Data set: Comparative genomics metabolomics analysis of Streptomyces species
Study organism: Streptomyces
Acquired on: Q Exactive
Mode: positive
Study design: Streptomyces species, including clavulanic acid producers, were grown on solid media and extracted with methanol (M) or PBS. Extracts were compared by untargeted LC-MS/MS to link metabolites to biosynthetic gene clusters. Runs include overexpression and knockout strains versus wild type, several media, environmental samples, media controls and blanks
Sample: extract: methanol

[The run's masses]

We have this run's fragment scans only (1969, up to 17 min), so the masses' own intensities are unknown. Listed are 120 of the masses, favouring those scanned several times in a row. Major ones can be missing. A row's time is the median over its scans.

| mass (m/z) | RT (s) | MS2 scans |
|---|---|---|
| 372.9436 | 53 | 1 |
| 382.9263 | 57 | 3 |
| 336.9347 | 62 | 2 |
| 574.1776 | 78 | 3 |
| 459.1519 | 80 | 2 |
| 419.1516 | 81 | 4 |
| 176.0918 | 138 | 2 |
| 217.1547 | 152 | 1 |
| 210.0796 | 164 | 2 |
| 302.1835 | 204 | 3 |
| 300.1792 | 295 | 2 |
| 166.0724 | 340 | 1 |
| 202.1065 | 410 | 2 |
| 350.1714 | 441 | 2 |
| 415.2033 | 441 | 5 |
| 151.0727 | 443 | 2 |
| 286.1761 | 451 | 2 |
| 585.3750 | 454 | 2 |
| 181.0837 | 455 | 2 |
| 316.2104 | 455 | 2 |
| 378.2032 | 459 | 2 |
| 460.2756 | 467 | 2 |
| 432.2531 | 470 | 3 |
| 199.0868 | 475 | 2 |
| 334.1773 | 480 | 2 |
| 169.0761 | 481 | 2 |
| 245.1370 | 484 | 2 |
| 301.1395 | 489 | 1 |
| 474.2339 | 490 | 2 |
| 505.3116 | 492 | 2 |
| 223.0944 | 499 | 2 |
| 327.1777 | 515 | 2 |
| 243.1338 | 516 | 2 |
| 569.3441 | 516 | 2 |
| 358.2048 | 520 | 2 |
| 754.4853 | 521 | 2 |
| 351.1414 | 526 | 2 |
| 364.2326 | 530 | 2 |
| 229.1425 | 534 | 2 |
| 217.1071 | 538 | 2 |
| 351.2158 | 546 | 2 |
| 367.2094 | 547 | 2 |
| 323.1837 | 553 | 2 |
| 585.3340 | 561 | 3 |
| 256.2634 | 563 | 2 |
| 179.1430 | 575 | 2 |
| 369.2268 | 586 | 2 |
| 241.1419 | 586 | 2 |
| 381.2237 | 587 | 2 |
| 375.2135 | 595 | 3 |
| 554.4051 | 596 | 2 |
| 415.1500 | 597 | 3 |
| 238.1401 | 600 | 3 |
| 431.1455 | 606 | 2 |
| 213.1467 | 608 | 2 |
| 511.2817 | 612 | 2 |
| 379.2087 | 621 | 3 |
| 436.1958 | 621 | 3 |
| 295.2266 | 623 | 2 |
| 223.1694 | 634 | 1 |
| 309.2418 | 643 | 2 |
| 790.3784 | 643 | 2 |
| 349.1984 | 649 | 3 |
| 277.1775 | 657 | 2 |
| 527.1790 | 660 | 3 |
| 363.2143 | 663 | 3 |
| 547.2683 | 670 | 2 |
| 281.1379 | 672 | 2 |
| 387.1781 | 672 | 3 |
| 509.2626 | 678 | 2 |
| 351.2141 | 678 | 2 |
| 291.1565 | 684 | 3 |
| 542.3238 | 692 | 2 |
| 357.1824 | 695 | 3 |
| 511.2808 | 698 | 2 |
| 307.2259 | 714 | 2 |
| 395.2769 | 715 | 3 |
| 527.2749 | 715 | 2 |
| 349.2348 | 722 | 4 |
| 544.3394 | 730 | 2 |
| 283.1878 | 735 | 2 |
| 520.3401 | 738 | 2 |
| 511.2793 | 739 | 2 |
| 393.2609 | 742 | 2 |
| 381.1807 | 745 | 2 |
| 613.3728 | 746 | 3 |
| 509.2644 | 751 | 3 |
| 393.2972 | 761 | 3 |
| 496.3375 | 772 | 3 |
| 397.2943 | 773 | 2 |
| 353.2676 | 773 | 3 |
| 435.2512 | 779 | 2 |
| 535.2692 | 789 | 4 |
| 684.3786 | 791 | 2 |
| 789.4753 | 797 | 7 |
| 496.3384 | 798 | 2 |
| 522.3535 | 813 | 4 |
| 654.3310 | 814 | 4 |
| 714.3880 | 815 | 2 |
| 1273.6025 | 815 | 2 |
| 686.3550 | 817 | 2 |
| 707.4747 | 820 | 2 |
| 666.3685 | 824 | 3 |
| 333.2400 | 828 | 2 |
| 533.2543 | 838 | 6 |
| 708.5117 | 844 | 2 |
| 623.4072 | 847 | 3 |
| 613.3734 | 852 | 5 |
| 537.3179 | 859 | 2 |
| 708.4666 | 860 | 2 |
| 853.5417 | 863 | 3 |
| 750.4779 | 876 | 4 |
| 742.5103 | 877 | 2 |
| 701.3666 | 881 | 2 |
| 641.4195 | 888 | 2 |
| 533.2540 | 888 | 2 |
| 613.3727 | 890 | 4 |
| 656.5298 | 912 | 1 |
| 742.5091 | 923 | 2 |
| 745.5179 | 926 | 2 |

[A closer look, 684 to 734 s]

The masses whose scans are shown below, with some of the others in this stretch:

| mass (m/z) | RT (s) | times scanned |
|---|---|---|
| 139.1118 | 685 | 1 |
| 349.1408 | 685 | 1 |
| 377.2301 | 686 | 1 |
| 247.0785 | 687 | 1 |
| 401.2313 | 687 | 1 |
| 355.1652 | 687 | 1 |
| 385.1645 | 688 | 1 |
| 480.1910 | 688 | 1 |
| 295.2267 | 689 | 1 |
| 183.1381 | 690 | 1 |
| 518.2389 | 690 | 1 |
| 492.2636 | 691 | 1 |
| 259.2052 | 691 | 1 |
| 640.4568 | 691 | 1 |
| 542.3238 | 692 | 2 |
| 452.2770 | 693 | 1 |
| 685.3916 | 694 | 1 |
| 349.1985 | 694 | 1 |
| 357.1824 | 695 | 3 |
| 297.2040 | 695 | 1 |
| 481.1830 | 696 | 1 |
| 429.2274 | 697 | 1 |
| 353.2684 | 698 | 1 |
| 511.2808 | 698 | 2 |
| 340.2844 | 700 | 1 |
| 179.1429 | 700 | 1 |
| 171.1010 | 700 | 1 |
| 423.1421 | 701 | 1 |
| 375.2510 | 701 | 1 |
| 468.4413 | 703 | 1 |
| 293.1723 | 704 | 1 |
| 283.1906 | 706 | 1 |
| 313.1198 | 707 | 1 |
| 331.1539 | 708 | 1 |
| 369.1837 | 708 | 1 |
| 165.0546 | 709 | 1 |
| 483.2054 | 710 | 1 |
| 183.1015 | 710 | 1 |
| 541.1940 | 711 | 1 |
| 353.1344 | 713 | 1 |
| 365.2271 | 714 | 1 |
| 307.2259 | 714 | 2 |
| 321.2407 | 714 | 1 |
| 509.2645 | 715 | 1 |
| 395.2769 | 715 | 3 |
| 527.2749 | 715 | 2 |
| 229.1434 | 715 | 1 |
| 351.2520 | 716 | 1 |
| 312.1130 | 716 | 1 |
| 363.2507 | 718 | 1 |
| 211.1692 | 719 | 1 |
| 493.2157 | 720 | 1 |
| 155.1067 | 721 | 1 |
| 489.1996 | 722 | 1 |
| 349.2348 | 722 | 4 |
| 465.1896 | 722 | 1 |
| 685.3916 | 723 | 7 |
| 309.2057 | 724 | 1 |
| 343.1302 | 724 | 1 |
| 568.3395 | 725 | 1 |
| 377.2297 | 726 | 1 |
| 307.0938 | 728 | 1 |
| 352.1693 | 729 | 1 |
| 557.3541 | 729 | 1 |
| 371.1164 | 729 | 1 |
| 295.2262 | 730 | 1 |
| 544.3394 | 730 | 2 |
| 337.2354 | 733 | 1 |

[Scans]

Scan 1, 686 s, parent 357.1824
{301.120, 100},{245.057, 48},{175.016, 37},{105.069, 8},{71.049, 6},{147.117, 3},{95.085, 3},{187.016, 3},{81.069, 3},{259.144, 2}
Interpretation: Tentative composition C20H30KO3+. This ion alone may not settle the call. Confidence 0.85.
Assigned peaks: 301.120 C16H22KO3+ loss of C4H8; 245.057 C12H14KO3+; 175.016 C8H8KO2+; 71.049 C4H7O+

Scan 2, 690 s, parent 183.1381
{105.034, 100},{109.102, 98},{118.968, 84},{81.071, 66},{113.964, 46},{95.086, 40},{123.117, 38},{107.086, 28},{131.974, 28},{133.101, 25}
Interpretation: Likely formula C11H18O2 ([M+H]+, ion C11H19O2+). Confidence 0.94.
Assigned peaks: 133.101 C10H13+; 123.117 C9H15+ loss of C2H4O2; 109.102 C8H13+ loss of C3H6O2; 107.086 C8H11+ loss of C3H8O2; 95.086 C7H11+ loss of C4H8O2; 81.071 C6H9+

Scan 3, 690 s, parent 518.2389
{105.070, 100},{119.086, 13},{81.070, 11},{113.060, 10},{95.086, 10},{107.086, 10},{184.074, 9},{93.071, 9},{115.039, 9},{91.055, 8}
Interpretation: Formula candidates: C27H36NO9+ 0.72. If C27H36NO9+: peaks explained: 119.086 C9H11+, 115.039 C5H7O3+, 113.060 C6H9O2+, 107.086 C8H11+, 105.070 C8H9+, 95.086 C7H11+, 93.071 C7H9+, 91.055 C7H7+, 81.070 C6H9+.

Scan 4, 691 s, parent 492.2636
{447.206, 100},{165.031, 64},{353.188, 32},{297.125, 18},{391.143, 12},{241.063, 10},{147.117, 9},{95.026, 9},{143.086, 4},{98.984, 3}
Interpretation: Losses from the precursor: C2H7N to 447.206. By mass alone: 147.117 C11H15+. Formula candidates: C23H44NO6P2+ 0.37.

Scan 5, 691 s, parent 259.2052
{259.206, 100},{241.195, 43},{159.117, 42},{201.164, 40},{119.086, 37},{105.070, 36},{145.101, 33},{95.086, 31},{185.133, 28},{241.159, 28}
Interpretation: Losses from the precursor: H2O to 241.195. By mass alone: 159.117 C12H15+, 145.101 C11H13+, 119.086 C9H11+, 105.070 C8H9+, 95.086 C7H11+.

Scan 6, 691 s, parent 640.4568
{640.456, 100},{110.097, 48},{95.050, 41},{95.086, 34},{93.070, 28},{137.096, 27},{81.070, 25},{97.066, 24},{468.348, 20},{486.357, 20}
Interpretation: Tentative composition C39H62NO6+. Confidence 0.78.
Assigned peaks: 640.456 precursor; 468.348 C30H46NO3+; 137.096 C9H13O+; 110.097 C7H12N+; 97.066 C6H9O+; 95.086 C7H11+; 95.050 C6H7O+; 93.070 C7H9+; 81.070 C6H9+

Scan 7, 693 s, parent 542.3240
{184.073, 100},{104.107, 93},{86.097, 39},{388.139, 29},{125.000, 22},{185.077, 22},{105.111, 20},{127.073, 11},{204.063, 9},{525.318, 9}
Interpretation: Fragments are those of a lysophosphatidylcholine. Mass fits LPC 20:5, C28H48NO7P, as [M+H]+.
Assigned peaks: 204.063 C4H15NO6P+; 184.073 C5H15NO4P+; 125.000 C2H6O4P+; 104.107 C5H14NO+; 86.097 C5H12N+

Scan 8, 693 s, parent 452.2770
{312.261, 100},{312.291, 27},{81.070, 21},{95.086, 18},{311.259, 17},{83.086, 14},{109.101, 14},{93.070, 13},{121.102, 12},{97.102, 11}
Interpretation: Ion formula C21H43NO7P+; adduct and structure open. A better scan would help confirm this. Confidence 0.95.
Assigned peaks: 312.291 C19H38NO2+; 311.259 C19H35O3+; 121.102 C9H13+; 109.101 C8H13+; 97.102 C7H13+; 95.086 C7H11+; 93.070 C7H9+; 83.086 C6H11+; 81.070 C6H9+

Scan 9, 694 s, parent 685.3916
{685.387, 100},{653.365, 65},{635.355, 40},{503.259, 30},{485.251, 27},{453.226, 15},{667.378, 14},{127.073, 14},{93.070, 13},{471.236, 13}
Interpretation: Losses from the precursor: CH4O to 653.365. By mass alone: 93.070 C7H9+.

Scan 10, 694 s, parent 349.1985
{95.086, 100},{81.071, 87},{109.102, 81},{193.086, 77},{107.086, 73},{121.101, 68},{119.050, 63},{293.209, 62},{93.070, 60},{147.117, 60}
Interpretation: Tentative composition C18H30NaO5+. This spectrum alone may not be enough to confirm it. Confidence 0.68.
Assigned peaks: 293.209 C16H30NaO3+ loss of C2O2; 193.086 C11H13O3+; 147.117 C11H15+; 121.101 C9H13+; 119.050 C8H7O+; 109.102 C8H13+; 107.086 C8H11+; 95.086 C7H11+; 93.070 C7H9+; 81.071 C6H9+

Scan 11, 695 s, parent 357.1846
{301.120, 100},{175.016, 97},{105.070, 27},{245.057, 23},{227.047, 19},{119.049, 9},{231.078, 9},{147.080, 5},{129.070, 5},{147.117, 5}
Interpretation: By mass alone: 147.080 C10H11O+, 105.070 C8H9+.

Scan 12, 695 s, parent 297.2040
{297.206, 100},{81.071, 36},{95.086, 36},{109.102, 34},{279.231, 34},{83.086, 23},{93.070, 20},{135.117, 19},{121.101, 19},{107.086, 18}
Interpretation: By mass alone: 95.086 C7H11+, 93.070 C7H9+, 83.086 C6H11+, 81.071 C6H9+.

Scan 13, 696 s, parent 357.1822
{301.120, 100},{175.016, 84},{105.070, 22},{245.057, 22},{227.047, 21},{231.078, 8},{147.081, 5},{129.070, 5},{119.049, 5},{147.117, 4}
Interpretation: Losses from the precursor: C4H8 to 301.120. By mass alone: 129.070 C10H9+, 105.070 C8H9+. Formula candidates: C18H30O5P+ 0.47.

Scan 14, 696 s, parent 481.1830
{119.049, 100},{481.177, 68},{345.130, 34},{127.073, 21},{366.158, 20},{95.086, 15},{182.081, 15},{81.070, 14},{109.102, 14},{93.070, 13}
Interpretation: By mass alone: 109.102 C8H13+, 95.086 C7H11+, 93.070 C7H9+, 81.070 C6H9+.

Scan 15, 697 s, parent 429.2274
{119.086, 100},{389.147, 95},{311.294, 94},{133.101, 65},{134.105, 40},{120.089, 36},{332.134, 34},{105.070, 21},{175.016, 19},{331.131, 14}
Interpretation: By mass alone: 133.101 C10H13+, 119.086 C9H11+, 105.070 C8H9+.

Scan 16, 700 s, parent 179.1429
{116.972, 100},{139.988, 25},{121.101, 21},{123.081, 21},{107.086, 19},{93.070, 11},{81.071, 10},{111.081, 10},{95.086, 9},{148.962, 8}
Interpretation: Ion formula C12H19O+; adduct and structure open. Much of the strong signal is not assigned to this ion.

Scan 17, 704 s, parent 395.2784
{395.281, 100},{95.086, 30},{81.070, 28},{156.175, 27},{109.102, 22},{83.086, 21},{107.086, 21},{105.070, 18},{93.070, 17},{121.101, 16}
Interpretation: Likely formula C23H38O5 ([M+H]+, ion C23H39O5+). A better scan would help confirm this. Confidence 0.72.
Assigned peaks: 395.281 precursor; 121.101 C9H13+; 109.102 C8H13+; 107.086 C8H11+; 105.070 C8H9+; 95.086 C7H11+; 93.070 C7H9+; 83.086 C6H11+; 81.070 C6H9+

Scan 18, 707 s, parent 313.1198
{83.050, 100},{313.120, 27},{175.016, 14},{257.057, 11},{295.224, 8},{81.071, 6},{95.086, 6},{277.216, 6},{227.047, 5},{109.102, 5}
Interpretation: Losses from the precursor: C4H8 to 257.057. Formula candidates: C15H22O5P+ 0.54; C20H18NaO2+ 0.10. Top candidate: [M+H]+ of C15H21O5P. If C15H22O5P+: assigned product ions: 257.057 C11H14O5P+, 227.047 C10H12O4P+, 175.016 C6H8O4P+, 109.102 C8H13+, 95.086 C7H11+, 83.050 C5H7O+, 81.071 C6H9+.

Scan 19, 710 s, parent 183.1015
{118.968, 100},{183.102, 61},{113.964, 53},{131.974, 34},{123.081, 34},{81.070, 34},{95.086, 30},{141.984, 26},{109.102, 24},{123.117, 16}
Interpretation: Ion formula C10H15O3+; adduct and structure open.

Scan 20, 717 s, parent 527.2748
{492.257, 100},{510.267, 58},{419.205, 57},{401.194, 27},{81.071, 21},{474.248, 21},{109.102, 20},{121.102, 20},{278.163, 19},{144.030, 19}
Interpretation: Tentative composition C29H39N2O7+.

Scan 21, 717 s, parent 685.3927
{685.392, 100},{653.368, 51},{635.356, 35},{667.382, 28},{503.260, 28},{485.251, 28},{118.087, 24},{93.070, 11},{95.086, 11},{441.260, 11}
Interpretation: Likely formula C37H58O10 ([M+Na]+, ion C37H58NaO10+). Confidence 0.80.
Assigned peaks: 685.392 precursor; 667.382 C37H56NaO9+ loss of H2O; 653.368 C36H54NaO9+ loss of CH4O; 485.251 C26H38NaO7+; 95.086 C7H11+; 93.070 C7H9+

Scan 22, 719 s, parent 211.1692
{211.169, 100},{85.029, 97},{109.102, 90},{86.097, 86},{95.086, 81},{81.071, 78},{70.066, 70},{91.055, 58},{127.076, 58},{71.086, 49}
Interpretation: By mass alone: 127.076 C7H11O2+, 109.102 C8H13+, 95.086 C7H11+, 85.029 C4H5O2+, 81.071 C6H9+.

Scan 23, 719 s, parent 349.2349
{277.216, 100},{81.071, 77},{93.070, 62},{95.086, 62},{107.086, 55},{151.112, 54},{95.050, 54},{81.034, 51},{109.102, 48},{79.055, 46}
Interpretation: Likely formula C19H34O4 ([M+Na]+, ion C19H34NaO4+). Confidence 0.75. Class: Fatty Acyls. This ion alone may not settle the call.
Assigned peaks: 277.216 C18H29O2+; 151.112 C10H15O+; 109.102 C8H13+; 107.086 C8H11+; 95.086 C7H11+; 95.050 C6H7O+; 93.070 C7H9+; 81.071 C6H9+; 81.034 C5H5O+; 79.055 C6H7+

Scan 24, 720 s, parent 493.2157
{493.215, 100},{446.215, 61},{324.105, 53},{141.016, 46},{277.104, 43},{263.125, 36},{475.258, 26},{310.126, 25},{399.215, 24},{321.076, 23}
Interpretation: Likely formula C22H34N2O9 ([M+Na]+, ion C22H34N2NaO9+). Confidence 0.77.
Assigned peaks: 493.215 precursor; 324.105 C13H19NNaO7+; 310.126 C13H21NNaO6+; 263.125 C13H20NaO4+; 141.016 C4H6NaO4+

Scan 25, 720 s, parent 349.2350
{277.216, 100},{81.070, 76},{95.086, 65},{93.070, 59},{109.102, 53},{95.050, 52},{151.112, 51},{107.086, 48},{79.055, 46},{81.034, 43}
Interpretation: Likely formula C19H34O4 ([M+Na]+, ion C19H34NaO4+). Confidence 0.76. Class: Fatty Acyls. This ion alone may not settle the call.
Assigned peaks: 277.216 C18H29O2+; 151.112 C10H15O+; 109.102 C8H13+; 107.086 C8H11+; 95.086 C7H11+; 95.050 C6H7O+; 93.070 C7H9+; 81.070 C6H9+; 81.034 C5H5O+; 79.055 C6H7+

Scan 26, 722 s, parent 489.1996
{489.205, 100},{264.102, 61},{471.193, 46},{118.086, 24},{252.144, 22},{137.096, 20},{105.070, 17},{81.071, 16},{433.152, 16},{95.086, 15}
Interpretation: By mass alone: 137.096 C9H13O+, 118.086 C5H12NO2+, 105.070 C8H9+, 95.086 C7H11+.

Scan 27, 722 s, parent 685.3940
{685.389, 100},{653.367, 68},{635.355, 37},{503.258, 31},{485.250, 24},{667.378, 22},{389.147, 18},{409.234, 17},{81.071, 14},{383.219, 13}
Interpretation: No confident match or formula.

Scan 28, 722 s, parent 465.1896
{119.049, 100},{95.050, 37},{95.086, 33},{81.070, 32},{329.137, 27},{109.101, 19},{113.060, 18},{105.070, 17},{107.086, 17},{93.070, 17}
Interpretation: By mass alone: 113.060 C6H9O2+, 109.101 C8H13+, 107.086 C8H11+, 105.070 C8H9+, 95.086 C7H11+, 95.050 C6H7O+, 93.070 C7H9+, 81.070 C6H9+. Formula candidates: C27H29O7+ 0.15.

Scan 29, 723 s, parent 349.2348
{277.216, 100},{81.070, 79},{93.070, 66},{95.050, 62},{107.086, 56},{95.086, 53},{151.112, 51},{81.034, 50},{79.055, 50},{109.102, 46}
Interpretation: Likely formula C19H34O4 ([M+Na]+, ion C19H34NaO4+). This ion alone may not settle the call. Confidence 0.70.
Assigned peaks: 277.216 C18H29O2+; 151.112 C10H15O+; 109.102 C8H13+; 107.086 C8H11+; 95.086 C7H11+; 95.050 C6H7O+; 93.070 C7H9+; 81.070 C6H9+; 81.034 C5H5O+; 79.055 C6H7+

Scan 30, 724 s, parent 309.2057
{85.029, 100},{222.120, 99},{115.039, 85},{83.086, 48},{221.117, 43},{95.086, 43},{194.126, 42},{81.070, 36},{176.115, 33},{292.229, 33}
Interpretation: Ion formula C18H29O4+; adduct and structure open. A better scan would help confirm this. Confidence 0.96.
Assigned peaks: 221.117 C13H17O3+ loss of C5H12O; 115.039 C5H7O3+; 95.086 C7H11+; 85.029 C4H5O2+; 83.086 C6H11+; 81.070 C6H9+

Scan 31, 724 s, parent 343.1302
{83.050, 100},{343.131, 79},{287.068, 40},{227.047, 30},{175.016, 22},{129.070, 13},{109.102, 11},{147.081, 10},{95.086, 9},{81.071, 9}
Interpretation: Losses from the precursor: C4H8 to 287.068. Formula candidates: C16H24O6P+ 0.57; C21H20NaO3+ 0.15. Top candidate: [M+H]+ of C16H23O6P. If C16H24O6P+: peaks explained: 287.068 C12H16O6P+, 227.047 C10H12O4P+, 175.016 C6H8O4P+, 147.081 C10H11O+, 129.070 C10H9+, 109.102 C8H13+, 95.086 C7H11+, 83.050 C5H7O+, 81.071 C6H9+.

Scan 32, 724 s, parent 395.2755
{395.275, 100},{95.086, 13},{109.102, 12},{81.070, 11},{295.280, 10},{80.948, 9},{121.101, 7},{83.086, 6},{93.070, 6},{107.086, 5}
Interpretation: By mass alone: 121.101 C9H13+, 109.102 C8H13+, 107.086 C8H11+, 95.086 C7H11+, 93.070 C7H9+, 83.086 C6H11+, 81.070 C6H9+.

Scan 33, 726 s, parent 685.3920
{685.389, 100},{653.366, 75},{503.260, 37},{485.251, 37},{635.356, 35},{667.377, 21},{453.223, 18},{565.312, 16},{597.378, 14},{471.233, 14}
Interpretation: Losses from the precursor: CH4O to 653.366.

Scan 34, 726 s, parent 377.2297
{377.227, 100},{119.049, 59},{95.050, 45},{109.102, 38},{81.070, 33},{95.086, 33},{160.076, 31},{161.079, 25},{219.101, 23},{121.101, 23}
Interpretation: Tentative composition C20H34NaO5+. This ion alone may not settle the call. Confidence 0.79.
Assigned peaks: 377.227 precursor; 121.101 C9H13+; 119.049 C8H7O+; 109.102 C8H13+; 95.086 C7H11+; 95.050 C6H7O+; 81.070 C6H9+

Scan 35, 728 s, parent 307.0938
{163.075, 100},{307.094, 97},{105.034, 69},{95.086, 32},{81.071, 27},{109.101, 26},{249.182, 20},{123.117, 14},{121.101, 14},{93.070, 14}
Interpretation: Likely formula C17H16O4 ([M+Na]+, ion C17H16NaO4+). Confidence 0.86.
Chance of each structure for C17H16O4 [M+Na]+: CC(COC(=O)c1ccccc1)OC(=O)c1ccccc1 0.47; 3-benzoyloxypropyl benzoate, O=C(OCCCOC(=O)c1ccccc1)c1ccccc1 0.14; none of these 0.39
Assigned peaks: 307.094 precursor; 163.075 C10H11O2+; 121.101 C9H13+; 105.034 C7H5O+; 95.086 C7H11+; 93.070 C7H9+; 81.071 C6H9+

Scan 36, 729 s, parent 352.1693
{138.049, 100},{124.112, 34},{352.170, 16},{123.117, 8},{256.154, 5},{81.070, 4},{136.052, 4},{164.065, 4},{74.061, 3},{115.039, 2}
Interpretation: By mass alone: 124.112 C8H14N+, 123.117 C9H15+.

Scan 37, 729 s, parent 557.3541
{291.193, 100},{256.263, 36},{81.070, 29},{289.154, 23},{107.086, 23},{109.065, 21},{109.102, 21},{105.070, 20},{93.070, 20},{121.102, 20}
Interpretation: By mass alone: 121.102 C9H13+, 109.102 C8H13+, 109.065 C7H9O+, 107.086 C8H11+, 105.070 C8H9+, 93.070 C7H9+, 81.070 C6H9+. Formula candidates: C27H49N4O8+ 0.22.

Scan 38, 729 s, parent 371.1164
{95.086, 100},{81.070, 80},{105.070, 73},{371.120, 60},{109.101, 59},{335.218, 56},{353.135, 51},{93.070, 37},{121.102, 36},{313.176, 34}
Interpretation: Tentative composition C22H21NaO2P+. This ion alone may not settle the call.

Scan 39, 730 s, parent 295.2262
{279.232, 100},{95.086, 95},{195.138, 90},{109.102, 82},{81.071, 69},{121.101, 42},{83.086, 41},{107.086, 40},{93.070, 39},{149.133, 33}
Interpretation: Ion formula C18H31O3+; adduct and structure open. Confidence 1.00.
Assigned peaks: 195.138 C12H19O2+; 149.133 C11H17+; 121.101 C9H13+; 109.102 C8H13+; 107.086 C8H11+; 95.086 C7H11+; 93.070 C7H9+; 83.086 C6H11+; 81.071 C6H9+

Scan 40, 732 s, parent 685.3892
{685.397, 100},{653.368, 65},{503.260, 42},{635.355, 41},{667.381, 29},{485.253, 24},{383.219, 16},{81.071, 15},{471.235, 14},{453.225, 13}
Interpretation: Likely formula C37H58O10 ([M+Na]+, ion C37H58NaO10+). Confidence 0.80.
Assigned peaks: 685.397 precursor; 653.368 C36H54NaO9+ loss of CH4O; 485.253 C26H38NaO7+; 471.235 C25H36NaO7+; 453.225 C25H34NaO6+; 383.219 C22H32NaO4+; 81.071 C6H9+

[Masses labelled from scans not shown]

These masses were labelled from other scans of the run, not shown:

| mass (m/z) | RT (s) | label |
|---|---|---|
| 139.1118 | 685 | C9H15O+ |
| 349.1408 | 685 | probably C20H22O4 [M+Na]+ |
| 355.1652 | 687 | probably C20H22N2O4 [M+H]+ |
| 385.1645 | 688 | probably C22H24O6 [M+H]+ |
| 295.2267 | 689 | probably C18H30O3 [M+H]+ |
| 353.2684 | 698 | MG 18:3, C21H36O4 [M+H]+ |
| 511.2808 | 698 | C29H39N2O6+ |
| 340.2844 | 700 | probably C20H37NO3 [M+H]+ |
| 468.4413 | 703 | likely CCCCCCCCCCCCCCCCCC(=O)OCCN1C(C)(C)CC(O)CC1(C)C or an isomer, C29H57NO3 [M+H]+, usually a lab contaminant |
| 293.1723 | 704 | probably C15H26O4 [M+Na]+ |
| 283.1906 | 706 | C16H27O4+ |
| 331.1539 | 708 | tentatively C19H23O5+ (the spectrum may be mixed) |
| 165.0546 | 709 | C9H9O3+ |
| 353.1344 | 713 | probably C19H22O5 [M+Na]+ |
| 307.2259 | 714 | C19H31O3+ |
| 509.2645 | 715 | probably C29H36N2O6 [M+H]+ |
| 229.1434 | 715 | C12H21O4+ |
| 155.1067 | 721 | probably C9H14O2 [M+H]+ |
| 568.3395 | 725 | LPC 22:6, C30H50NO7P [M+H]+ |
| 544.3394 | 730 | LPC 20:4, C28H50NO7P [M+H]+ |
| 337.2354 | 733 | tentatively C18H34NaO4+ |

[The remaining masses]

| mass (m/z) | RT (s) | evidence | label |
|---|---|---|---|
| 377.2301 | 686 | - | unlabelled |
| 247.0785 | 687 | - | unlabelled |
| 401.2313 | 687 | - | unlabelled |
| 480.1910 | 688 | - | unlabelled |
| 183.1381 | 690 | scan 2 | probably C11H18O2 [M+H]+ |
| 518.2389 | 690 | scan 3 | unlabelled |
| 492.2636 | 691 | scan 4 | unlabelled |
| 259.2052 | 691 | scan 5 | unlabelled |
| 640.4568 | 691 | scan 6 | tentatively C39H62NO6+ |
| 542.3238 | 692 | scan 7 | LPC 20:5, C28H48NO7P [M+H]+ |
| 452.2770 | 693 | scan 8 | probably C21H43NO7P+ |
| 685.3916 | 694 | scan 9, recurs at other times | unlabelled (perhaps background, or a peak's tail) |
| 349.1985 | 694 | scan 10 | tentatively C18H30NaO5+ |
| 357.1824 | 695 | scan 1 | tentatively C20H30KO3+ |
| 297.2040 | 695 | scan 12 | unlabelled |
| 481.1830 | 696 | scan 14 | unlabelled |
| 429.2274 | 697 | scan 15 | unlabelled |
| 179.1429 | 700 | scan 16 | probably C12H19O+ (the spectrum may be mixed) |
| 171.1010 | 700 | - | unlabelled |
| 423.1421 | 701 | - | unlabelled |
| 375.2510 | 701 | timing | probably [M+Na]+ of the molecule that gives 353.2684 (MG 18:3) |
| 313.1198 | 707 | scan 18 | unlabelled |
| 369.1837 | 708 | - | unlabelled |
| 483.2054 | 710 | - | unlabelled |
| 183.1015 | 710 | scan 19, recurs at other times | probably C10H15O3+ (perhaps background, or a peak's tail) |
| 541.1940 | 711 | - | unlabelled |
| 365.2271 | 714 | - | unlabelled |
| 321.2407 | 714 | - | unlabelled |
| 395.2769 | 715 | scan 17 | probably C23H38O5 [M+H]+ |
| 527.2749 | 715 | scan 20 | tentatively C29H39N2O7+ |
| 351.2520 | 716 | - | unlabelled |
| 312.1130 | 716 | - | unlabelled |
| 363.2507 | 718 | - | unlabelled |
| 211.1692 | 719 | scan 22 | unlabelled |
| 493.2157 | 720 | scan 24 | probably C22H34N2O9 [M+Na]+ |
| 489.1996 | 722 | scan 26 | unlabelled |
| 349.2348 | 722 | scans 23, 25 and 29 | probably C19H34O4 [M+Na]+ |
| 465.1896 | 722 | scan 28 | unlabelled |
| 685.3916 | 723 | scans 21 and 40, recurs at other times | probably C37H58O10 [M+Na]+ (perhaps background, or a peak's tail) |
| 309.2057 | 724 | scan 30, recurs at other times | probably C18H29O4+ (perhaps background, or a peak's tail) |
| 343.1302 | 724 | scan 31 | unlabelled |
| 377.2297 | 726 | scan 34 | tentatively C20H34NaO5+ |
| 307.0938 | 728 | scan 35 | probably C17H16O4 [M+Na]+ |
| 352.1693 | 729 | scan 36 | unlabelled |
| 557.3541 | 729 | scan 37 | unlabelled |
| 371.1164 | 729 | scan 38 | tentatively C22H21NaO2P+ |
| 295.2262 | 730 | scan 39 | C18H31O3+ |

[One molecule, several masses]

- At 698 s, 2 masses probably come from one molecule, MG 18:3 (C21H36O4): 353.2684 [M+H]+ and 375.2510 [M+Na]+.